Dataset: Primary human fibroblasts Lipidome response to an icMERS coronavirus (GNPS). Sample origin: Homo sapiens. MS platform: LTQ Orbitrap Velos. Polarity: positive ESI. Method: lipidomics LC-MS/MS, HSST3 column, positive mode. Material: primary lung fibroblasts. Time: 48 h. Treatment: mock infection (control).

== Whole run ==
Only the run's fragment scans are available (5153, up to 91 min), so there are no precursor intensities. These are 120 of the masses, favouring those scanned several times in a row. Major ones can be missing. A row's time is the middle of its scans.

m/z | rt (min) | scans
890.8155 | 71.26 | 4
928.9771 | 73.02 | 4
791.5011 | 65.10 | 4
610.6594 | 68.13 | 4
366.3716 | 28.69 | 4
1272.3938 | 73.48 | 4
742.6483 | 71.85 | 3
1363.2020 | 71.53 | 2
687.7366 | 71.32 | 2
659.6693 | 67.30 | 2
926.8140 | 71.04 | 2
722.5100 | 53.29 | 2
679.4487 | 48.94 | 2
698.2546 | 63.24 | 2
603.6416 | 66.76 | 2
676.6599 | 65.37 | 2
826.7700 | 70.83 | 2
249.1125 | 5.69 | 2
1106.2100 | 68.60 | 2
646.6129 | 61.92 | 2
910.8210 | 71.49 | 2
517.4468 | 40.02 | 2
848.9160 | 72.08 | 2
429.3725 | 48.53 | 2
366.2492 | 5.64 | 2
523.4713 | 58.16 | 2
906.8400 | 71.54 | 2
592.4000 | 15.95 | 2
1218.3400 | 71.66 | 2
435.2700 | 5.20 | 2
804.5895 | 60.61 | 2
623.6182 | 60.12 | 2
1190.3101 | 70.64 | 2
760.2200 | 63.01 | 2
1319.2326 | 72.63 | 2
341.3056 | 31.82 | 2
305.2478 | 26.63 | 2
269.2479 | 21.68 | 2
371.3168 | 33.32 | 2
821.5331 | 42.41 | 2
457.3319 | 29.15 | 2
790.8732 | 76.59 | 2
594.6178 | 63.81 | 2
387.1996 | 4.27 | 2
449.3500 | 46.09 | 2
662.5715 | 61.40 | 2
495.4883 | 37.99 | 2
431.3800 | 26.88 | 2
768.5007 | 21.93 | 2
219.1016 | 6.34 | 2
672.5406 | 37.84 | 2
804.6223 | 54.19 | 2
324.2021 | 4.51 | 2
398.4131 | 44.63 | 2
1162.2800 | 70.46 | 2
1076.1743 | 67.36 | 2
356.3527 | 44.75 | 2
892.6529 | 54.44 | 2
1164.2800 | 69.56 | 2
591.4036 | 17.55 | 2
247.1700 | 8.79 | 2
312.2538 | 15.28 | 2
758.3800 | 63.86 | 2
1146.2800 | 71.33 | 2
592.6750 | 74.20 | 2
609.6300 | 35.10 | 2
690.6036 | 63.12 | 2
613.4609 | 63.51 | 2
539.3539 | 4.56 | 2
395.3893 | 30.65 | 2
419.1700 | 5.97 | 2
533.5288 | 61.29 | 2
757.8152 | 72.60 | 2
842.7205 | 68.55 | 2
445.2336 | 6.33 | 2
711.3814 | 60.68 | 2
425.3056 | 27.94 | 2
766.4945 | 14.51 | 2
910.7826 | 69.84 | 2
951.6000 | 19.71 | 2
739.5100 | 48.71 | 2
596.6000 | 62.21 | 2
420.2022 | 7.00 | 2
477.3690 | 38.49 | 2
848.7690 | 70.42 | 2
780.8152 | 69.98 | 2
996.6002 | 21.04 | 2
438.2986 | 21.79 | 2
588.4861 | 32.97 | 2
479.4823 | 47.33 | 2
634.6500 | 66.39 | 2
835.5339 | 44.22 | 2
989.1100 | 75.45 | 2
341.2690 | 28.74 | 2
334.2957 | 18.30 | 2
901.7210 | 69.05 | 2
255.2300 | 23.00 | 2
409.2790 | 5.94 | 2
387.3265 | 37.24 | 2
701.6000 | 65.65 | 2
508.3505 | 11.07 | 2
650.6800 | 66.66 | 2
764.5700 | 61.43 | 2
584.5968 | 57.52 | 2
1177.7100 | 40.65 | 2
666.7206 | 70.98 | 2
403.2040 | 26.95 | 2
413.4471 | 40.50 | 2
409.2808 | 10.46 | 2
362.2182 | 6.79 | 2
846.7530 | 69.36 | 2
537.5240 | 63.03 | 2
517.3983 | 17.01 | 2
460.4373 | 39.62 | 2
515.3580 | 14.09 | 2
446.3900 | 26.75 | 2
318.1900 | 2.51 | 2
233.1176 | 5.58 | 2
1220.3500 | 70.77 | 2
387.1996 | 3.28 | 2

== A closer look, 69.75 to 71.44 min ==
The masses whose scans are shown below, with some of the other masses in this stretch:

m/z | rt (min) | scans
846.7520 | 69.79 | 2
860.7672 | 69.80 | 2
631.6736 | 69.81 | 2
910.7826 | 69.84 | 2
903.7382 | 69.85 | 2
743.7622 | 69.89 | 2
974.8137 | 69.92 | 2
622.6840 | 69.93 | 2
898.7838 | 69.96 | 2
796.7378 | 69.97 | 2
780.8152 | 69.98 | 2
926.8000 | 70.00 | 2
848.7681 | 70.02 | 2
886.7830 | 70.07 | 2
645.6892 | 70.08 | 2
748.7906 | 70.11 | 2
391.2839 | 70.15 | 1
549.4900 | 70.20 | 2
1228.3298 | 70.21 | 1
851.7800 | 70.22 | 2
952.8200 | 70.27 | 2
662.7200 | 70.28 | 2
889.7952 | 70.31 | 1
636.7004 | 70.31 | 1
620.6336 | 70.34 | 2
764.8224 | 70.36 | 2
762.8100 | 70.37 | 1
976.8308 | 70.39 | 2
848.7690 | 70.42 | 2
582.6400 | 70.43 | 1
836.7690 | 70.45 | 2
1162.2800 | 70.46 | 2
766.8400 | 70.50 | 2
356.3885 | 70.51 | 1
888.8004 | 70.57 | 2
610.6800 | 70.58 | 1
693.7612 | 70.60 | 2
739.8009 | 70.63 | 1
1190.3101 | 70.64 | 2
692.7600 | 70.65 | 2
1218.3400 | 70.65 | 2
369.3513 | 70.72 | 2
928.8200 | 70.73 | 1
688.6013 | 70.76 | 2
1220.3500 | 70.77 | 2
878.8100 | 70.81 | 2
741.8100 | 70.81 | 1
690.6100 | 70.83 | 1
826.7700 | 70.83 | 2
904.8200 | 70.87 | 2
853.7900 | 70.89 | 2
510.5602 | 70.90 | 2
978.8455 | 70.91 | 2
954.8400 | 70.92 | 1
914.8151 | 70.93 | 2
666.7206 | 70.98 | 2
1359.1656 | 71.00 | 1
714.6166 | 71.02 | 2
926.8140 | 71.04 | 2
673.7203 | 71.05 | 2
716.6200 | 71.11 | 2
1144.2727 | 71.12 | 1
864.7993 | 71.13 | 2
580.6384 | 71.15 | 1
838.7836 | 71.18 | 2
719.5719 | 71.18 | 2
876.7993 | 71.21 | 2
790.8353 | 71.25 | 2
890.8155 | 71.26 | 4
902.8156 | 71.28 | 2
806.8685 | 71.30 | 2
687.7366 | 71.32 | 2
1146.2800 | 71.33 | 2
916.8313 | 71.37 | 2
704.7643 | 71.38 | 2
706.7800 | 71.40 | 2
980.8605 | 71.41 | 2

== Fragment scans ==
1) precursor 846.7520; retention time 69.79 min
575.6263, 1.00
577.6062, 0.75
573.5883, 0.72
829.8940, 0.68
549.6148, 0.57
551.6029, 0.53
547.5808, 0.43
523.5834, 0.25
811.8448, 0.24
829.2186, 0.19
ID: The ion is C53H100NO6+. This scan alone may not settle the call.

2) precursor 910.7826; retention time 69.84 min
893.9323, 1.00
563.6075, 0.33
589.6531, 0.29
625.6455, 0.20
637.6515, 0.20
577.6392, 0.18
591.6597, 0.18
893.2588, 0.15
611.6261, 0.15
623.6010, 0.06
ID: Best ion formula, uncertain: C58H104NO6+.

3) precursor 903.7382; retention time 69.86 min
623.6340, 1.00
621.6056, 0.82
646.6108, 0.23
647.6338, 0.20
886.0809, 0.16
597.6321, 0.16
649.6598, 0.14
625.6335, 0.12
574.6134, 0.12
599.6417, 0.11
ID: C57H100NaO6+; most likely C57H100O6 as [M+Na]+. No structure assigned. Confidence 0.89. Likely class: Glycerolipids. This scan alone may not settle the call.
Peak formulas, by exact mass:
m/z 623.6340 C41H83O3+

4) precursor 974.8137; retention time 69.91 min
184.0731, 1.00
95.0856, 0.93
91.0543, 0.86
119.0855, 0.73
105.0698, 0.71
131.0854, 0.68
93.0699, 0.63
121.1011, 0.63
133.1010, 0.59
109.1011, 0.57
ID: Formula C63H104O6 ([M+NH4]+), rings plus double bonds: 12. No structure assigned.
Peak formulas, by exact mass:
m/z 133.1010 C10H13+
m/z 131.0854 C10H11+
m/z 121.1011 C9H13+
m/z 119.0855 C9H11+
m/z 109.1011 C8H13+
m/z 105.0698 C8H9+
m/z 95.0856 C7H11+
m/z 93.0699 C7H9+
m/z 91.0543 C7H7+

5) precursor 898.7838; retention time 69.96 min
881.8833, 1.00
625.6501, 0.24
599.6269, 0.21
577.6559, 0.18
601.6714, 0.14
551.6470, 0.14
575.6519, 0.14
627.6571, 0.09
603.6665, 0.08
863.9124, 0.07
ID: Best ion formula, uncertain: C57H104NO6+. This scan alone may not settle the call.

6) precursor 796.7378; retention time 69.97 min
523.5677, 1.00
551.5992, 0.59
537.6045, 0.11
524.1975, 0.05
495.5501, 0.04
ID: Best ion formula, uncertain: C49H98NO6+. Confidence 0.56.
Peak formulas, by exact mass:
m/z 495.5501 C34H71O+

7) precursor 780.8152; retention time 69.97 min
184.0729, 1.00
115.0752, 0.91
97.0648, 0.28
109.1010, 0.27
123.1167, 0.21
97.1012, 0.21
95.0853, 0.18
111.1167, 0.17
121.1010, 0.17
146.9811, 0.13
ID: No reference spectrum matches. Formula: undetermined. Low-mass fragments fit 123.1167 C9H15+, 121.1010 C9H13+, 111.1167 C8H15+, 109.1010 C8H13+, 97.1012 C7H13+, 95.0853 C7H11+.

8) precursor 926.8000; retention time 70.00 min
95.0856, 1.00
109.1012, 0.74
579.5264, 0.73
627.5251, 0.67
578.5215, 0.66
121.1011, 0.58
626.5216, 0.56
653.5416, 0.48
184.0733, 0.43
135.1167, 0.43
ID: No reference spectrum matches. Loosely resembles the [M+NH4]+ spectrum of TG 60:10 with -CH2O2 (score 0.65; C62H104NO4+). Formula: undetermined. Low-mass fragments fit 135.1167 C10H15+, 121.1011 C9H13+, 109.1012 C8H13+, 95.0856 C7H11+.

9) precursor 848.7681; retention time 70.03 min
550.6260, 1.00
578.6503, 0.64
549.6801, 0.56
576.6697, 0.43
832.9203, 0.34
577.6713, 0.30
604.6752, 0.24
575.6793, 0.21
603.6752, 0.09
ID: Best ion formula, uncertain: C53H102NO6+.

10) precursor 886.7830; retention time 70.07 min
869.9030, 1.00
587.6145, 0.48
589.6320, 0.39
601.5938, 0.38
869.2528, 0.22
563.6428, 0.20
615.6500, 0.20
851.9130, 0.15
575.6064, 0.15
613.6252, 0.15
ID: Best ion formula, uncertain: C56H104NO6+.

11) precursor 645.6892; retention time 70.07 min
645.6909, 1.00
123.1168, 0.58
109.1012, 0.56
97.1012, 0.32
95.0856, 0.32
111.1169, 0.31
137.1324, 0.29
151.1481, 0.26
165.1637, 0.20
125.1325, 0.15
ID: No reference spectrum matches. Tentative formulas, best first: C45H89O+ 0.42. Low-mass fragments fit 165.1637 C12H21+, 151.1481 C11H19+, 137.1324 C10H17+, 125.1325 C9H17+, 123.1168 C9H15+, 111.1169 C8H15+, 109.1012 C8H13+, 97.1012 C7H13+, 95.0856 C7H11+.

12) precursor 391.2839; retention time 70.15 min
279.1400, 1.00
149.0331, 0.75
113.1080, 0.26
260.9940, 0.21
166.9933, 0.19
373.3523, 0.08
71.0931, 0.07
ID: Best ion formula, uncertain: C24H39O4+. This scan alone may not settle the call. Some main peaks are unassigned, so the spectrum may be mixed.

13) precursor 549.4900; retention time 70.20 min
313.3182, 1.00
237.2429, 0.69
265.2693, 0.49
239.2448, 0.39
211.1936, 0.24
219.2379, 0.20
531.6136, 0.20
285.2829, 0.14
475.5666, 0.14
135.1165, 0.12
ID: The ion is C35H65O4+. This scan alone may not settle the call.

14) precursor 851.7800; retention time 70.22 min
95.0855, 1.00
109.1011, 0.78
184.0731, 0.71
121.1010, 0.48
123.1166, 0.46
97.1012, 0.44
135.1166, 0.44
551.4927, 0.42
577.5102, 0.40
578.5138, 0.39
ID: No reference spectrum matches. Formula: undetermined. Low-mass fragments fit 135.1166 C10H15+, 123.1166 C9H15+, 121.1010 C9H13+, 109.1011 C8H13+, 97.1012 C7H13+, 95.0855 C7H11+.

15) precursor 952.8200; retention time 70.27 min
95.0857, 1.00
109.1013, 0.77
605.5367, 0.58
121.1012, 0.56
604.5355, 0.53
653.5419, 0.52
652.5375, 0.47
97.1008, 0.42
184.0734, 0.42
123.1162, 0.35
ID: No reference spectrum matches. Formula: undetermined. Low-mass fragments fit 121.1012 C9H13+, 109.1013 C8H13+, 97.1008 C7H13+, 95.0857 C7H11+.

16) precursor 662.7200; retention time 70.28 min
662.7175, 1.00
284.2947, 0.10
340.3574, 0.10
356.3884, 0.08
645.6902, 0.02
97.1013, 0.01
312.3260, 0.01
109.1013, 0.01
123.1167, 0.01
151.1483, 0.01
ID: Best ion formula, uncertain: C45H92NO+. Confidence 0.67.
Chance of each structure for C45H91NO [M+H]+:
CCCCCCCCCCCCCCCCCCCCCCCNC(=O)CCCCCCCCCCCCCCCCCCCCC (in silico) (0.17)
not listed (0.83)
Peak formulas, by exact mass:
m/z 662.7175 precursor
m/z 645.6902 C45H89O+ (loss of NH3)
m/z 356.3884 C23H50NO+
m/z 340.3574 C22H46NO+
m/z 312.3260 C20H42NO+
m/z 284.2947 C18H38NO+
m/z 151.1483 C11H19+
m/z 123.1167 C9H15+
m/z 109.1013 C8H13+
m/z 97.1013 C7H13+

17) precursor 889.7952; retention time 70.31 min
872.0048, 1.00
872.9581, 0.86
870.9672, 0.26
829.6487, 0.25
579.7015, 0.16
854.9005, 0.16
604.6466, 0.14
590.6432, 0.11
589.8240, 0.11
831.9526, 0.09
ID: Best ion formula, uncertain: C55H105N2O6+. Another ion of the same compound would help confirm this.

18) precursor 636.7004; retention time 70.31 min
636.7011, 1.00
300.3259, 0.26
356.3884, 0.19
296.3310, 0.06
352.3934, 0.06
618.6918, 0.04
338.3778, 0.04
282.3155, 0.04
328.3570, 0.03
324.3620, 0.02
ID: Best ion formula, uncertain: C43H90NO+. Confidence 0.66.
Peak formulas, by exact mass:
m/z 636.7011 precursor
m/z 618.6918 C43H88N+ (loss of H2O)
m/z 356.3884 C23H50NO+
m/z 352.3934 C24H50N+
m/z 338.3778 C23H48N+
m/z 328.3570 C21H46NO+
m/z 324.3620 C22H46N+
m/z 300.3259 C19H42NO+
m/z 296.3310 C20H42N+
m/z 282.3155 C19H40N+

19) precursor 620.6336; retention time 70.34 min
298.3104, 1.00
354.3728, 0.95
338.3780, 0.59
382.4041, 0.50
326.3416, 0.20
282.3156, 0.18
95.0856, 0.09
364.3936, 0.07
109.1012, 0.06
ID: The ion is C41H82NO2+. Confidence 0.97.
Peak formulas, by exact mass:
m/z 382.4041 C25H52NO+
m/z 364.3936 C25H50N+
m/z 354.3728 C23H48NO+
m/z 338.3780 C23H48N+
m/z 326.3416 C21H44NO+
m/z 298.3104 C19H40NO+
m/z 282.3156 C19H40N+
m/z 109.1012 C8H13+
m/z 95.0856 C7H11+

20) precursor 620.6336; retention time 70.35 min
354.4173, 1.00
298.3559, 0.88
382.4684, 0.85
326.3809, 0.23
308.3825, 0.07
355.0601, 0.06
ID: The ion is C41H82NO2+. This scan alone may not settle the call. Some main peaks are unassigned, so the spectrum may be mixed.

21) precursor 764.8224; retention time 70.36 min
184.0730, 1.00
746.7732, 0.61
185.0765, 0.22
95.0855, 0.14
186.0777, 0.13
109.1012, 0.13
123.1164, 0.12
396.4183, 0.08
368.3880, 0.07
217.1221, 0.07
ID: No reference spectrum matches. Formula: undetermined. Low-mass fragments fit 123.1164 C9H15+, 109.1012 C8H13+, 95.0855 C7H11+.

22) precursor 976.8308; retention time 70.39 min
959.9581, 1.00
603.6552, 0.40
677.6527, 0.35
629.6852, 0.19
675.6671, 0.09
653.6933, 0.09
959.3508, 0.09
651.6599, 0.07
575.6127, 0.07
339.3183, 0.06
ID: Best ion formula, uncertain: C63H110NO6+. This scan alone may not settle the call. Some main peaks are unassigned, so the spectrum may be mixed.

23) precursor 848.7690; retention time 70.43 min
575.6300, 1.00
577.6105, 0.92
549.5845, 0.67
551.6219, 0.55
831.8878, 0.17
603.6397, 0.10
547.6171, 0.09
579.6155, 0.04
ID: The ion is C53H102NO6+. This scan alone may not settle the call.

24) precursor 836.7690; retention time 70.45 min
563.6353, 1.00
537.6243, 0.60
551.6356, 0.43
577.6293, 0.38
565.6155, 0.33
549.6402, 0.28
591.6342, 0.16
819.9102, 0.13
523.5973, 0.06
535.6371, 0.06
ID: The ion is C52H102NO6+. This scan alone may not settle the call. Confidence 0.98.
Peak formulas, by exact mass:
m/z 577.6293 C40H81O+

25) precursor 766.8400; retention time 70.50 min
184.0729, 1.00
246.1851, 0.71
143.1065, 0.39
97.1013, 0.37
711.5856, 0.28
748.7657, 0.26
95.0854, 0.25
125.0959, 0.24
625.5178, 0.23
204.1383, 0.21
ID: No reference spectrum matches. Formula: undetermined. Low-mass fragments fit 97.1013 C7H13+, 95.0854 C7H11+.

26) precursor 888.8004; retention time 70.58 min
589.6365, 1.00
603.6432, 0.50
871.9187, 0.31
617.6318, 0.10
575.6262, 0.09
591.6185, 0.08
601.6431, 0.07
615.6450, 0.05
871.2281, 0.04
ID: Best ion formula, uncertain: C56H106NO6+.

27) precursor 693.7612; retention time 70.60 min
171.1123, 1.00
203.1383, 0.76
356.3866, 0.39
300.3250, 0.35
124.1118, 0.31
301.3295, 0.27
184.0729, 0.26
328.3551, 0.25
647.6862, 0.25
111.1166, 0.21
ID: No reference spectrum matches. Formula: undetermined. Low-mass fragments fit 124.1118 C8H14N+, 111.1166 C8H15+.

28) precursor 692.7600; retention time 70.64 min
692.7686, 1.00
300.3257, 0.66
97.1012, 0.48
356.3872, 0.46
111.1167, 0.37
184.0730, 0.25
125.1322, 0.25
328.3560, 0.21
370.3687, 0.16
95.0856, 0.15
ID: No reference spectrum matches. Tentative formulas, best first: C47H98NO+ 0.20. Low-mass fragments fit 125.1322 C9H17+, 111.1167 C8H15+, 97.1012 C7H13+, 95.0856 C7H11+.

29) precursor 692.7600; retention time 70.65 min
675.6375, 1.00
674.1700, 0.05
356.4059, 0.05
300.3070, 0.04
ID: Likely inorganic or metal-containing ion. This scan alone may not settle the call. Confidence 0.53.

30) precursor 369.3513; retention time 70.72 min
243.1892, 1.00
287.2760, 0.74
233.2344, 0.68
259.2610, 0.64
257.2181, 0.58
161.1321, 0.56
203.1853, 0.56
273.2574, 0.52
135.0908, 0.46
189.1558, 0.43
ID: The ion is C27H45+. This scan alone may not settle the call. Some main peaks are unassigned, so the spectrum may be mixed.

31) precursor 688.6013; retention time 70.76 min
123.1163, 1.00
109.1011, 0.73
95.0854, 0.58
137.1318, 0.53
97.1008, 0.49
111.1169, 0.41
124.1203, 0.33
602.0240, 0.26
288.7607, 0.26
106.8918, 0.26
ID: Best ion formula, uncertain: C47H78NO2+. Confidence 0.61.
Peak formulas, by exact mass:
m/z 137.1318 C10H17+
m/z 123.1163 C9H15+
m/z 111.1169 C8H15+
m/z 109.1011 C8H13+
m/z 97.1008 C7H13+
m/z 95.0854 C7H11+

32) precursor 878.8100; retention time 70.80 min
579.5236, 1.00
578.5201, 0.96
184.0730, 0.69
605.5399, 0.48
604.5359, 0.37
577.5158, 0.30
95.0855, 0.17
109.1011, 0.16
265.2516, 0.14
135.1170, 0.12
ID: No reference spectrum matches. Formula: undetermined. Low-mass fragments fit 135.1170 C10H15+, 109.1011 C8H13+, 95.0855 C7H11+.

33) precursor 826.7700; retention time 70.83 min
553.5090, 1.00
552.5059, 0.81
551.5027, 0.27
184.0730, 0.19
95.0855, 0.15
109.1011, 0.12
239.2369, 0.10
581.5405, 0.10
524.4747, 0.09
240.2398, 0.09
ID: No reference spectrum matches. Formula: undetermined. Low-mass fragments fit 109.1011 C8H13+, 95.0855 C7H11+.

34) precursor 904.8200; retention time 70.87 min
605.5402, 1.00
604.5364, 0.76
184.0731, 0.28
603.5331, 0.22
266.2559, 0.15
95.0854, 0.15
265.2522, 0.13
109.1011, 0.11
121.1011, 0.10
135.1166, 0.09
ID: Best ion formula, uncertain: C57H108NO6+. The selected precursor is its M+2 isotope peak. Confidence 0.79.

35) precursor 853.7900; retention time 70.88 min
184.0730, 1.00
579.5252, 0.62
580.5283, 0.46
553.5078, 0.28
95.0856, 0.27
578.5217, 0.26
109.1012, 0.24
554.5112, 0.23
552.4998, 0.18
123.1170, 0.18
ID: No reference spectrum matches. Formula: undetermined. Low-mass fragments fit 123.1170 C9H15+, 109.1012 C8H13+, 95.0856 C7H11+.

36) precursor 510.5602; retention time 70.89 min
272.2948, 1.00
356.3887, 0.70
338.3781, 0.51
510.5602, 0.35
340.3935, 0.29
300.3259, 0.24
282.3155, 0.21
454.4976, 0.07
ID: C34H72NO+; most likely C34H72NO as [M]+. No structure assigned. Confidence 0.77.
Chance of each structure for C34H72NO [M]+:
CCCCCCCCCCCCCCCCC[N+](CCO)(CCCC)CCCCCCCCCCC (in silico) (0.14)
not listed (0.86)
Peak formulas, by exact mass:
m/z 510.5602 precursor
m/z 454.4976 C30H64NO+ (loss of C4H8)
m/z 356.3887 C23H50NO+
m/z 340.3935 C23H50N+
m/z 338.3781 C23H48N+
m/z 300.3259 C19H42NO+
m/z 282.3155 C19H40N+
m/z 272.2948 C17H38NO+

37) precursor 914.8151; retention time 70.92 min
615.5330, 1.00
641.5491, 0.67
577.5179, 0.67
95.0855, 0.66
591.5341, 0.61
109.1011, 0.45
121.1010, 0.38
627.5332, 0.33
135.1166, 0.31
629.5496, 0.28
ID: Level 3: TG 55:4 | C58H104O6 | [M+NH4]+.
Peak formulas, by exact mass:
m/z 641.5491 C42H73O4+
m/z 629.5496 C41H73O4+
m/z 627.5332 C41H71O4+
m/z 615.5330 C40H71O4+
m/z 591.5341 C38H71O4+
m/z 577.5179 C37H69O4+
m/z 135.1166 C10H15+
m/z 121.1010 C9H13+
m/z 109.1011 C8H13+
m/z 95.0855 C7H11+

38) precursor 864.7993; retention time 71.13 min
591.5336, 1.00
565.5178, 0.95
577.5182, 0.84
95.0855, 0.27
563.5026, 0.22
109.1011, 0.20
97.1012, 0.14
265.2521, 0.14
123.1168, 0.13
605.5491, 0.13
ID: Level 3: TG 51:1 | C54H102O6 | [M+NH4]+.
Peak formulas, by exact mass:
m/z 605.5491 C39H73O4+
m/z 591.5336 C38H71O4+
m/z 577.5182 C37H69O4+
m/z 565.5178 C36H69O4+
m/z 563.5026 C36H67O4+
m/z 265.2521 C18H33O+
m/z 123.1168 C9H15+
m/z 109.1011 C8H13+
m/z 97.1012 C7H13+
m/z 95.0855 C7H11+

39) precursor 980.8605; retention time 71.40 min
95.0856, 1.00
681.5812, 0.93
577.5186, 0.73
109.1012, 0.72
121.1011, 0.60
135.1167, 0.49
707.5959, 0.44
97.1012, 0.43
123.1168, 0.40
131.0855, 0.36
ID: [M+NH4]+ of TG 60:6, C63H110O6 (rule-based lipid annotation). Sum composition; the individual chains are not resolved.
Peak formulas, by exact mass:
m/z 707.5959 C47H79O4+
m/z 681.5812 C45H77O4+
m/z 577.5186 C37H69O4+
m/z 135.1167 C10H15+
m/z 131.0855 C10H11+
m/z 123.1168 C9H15+
m/z 121.1011 C9H13+
m/z 109.1012 C8H13+
m/z 97.1012 C7H13+
m/z 95.0856 C7H11+

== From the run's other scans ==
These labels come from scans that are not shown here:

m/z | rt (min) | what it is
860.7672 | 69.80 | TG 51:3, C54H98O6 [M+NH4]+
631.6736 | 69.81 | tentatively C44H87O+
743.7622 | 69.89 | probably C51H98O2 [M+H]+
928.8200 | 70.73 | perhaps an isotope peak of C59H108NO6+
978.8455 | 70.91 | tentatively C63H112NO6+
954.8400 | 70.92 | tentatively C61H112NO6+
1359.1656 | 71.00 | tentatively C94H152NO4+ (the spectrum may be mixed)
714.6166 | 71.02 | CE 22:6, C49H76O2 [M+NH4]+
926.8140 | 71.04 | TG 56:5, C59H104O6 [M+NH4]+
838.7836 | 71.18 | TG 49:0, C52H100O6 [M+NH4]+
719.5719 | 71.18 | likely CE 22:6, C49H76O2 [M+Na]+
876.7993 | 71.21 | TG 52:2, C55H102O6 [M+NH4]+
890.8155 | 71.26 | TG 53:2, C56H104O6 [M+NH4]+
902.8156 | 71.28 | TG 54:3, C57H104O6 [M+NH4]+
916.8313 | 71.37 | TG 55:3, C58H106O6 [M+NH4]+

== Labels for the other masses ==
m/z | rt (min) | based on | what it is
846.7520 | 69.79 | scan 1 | probably C53H100NO6+
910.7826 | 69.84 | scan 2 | tentatively C58H104NO6+
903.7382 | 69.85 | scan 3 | probably C57H100O6 [M+Na]+
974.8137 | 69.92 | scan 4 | probably C63H104O6 [M+NH4]+
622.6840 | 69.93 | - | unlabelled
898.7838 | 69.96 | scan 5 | tentatively C57H104NO6+
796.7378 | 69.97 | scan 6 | tentatively C49H98NO6+
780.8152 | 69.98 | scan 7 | unlabelled
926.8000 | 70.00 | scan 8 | unlabelled
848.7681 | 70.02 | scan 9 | tentatively C53H102NO6+
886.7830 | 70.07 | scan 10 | tentatively C56H104NO6+
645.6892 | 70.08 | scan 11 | unlabelled
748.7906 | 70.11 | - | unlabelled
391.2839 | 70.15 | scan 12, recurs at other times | tentatively C24H39O4+ (the spectrum may be mixed) (perhaps background, or a peak's tail)
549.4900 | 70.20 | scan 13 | probably C35H65O4+
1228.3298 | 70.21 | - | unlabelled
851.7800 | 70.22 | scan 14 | unlabelled
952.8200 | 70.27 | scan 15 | unlabelled
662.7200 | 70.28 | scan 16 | tentatively C45H92NO+
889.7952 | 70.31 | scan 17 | tentatively C55H105N2O6+
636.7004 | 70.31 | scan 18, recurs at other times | tentatively C43H90NO+ (perhaps background, or a peak's tail)
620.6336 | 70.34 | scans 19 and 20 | C41H82NO2+
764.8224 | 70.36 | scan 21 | unlabelled
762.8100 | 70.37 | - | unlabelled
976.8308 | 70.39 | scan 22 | tentatively C63H110NO6+ (the spectrum may be mixed)
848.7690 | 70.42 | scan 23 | probably C53H102NO6+
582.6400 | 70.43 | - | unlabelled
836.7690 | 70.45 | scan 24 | probably C52H102NO6+
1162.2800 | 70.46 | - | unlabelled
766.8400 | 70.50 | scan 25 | unlabelled
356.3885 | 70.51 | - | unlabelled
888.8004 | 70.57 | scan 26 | tentatively C56H106NO6+
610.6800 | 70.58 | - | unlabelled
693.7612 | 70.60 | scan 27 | unlabelled
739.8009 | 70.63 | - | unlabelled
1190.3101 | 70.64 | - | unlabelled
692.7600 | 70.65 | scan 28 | unlabelled
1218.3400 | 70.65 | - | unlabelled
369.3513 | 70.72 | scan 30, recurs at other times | probably C27H45+ (the spectrum may be mixed) (perhaps background, or a peak's tail)
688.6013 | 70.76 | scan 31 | tentatively C47H78NO2+
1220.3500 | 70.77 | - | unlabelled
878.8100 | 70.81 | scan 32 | unlabelled
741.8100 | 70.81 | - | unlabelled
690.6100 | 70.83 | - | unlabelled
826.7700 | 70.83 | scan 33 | unlabelled
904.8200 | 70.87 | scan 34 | perhaps an isotope peak of C57H108NO6+
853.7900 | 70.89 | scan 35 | unlabelled
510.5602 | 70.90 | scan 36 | probably C34H72NO [M]+
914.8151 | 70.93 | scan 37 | TG 55:4, C58H104O6 [M+NH4]+
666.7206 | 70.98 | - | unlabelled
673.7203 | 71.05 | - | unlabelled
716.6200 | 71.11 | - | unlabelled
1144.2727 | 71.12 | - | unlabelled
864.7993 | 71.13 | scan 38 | TG 51:1, C54H102O6 [M+NH4]+
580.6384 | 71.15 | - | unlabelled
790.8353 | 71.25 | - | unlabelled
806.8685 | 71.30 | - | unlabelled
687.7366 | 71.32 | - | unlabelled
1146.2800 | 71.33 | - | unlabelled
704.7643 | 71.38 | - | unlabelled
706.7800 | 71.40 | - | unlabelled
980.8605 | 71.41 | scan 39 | TG 60:6, C63H110O6 [M+NH4]+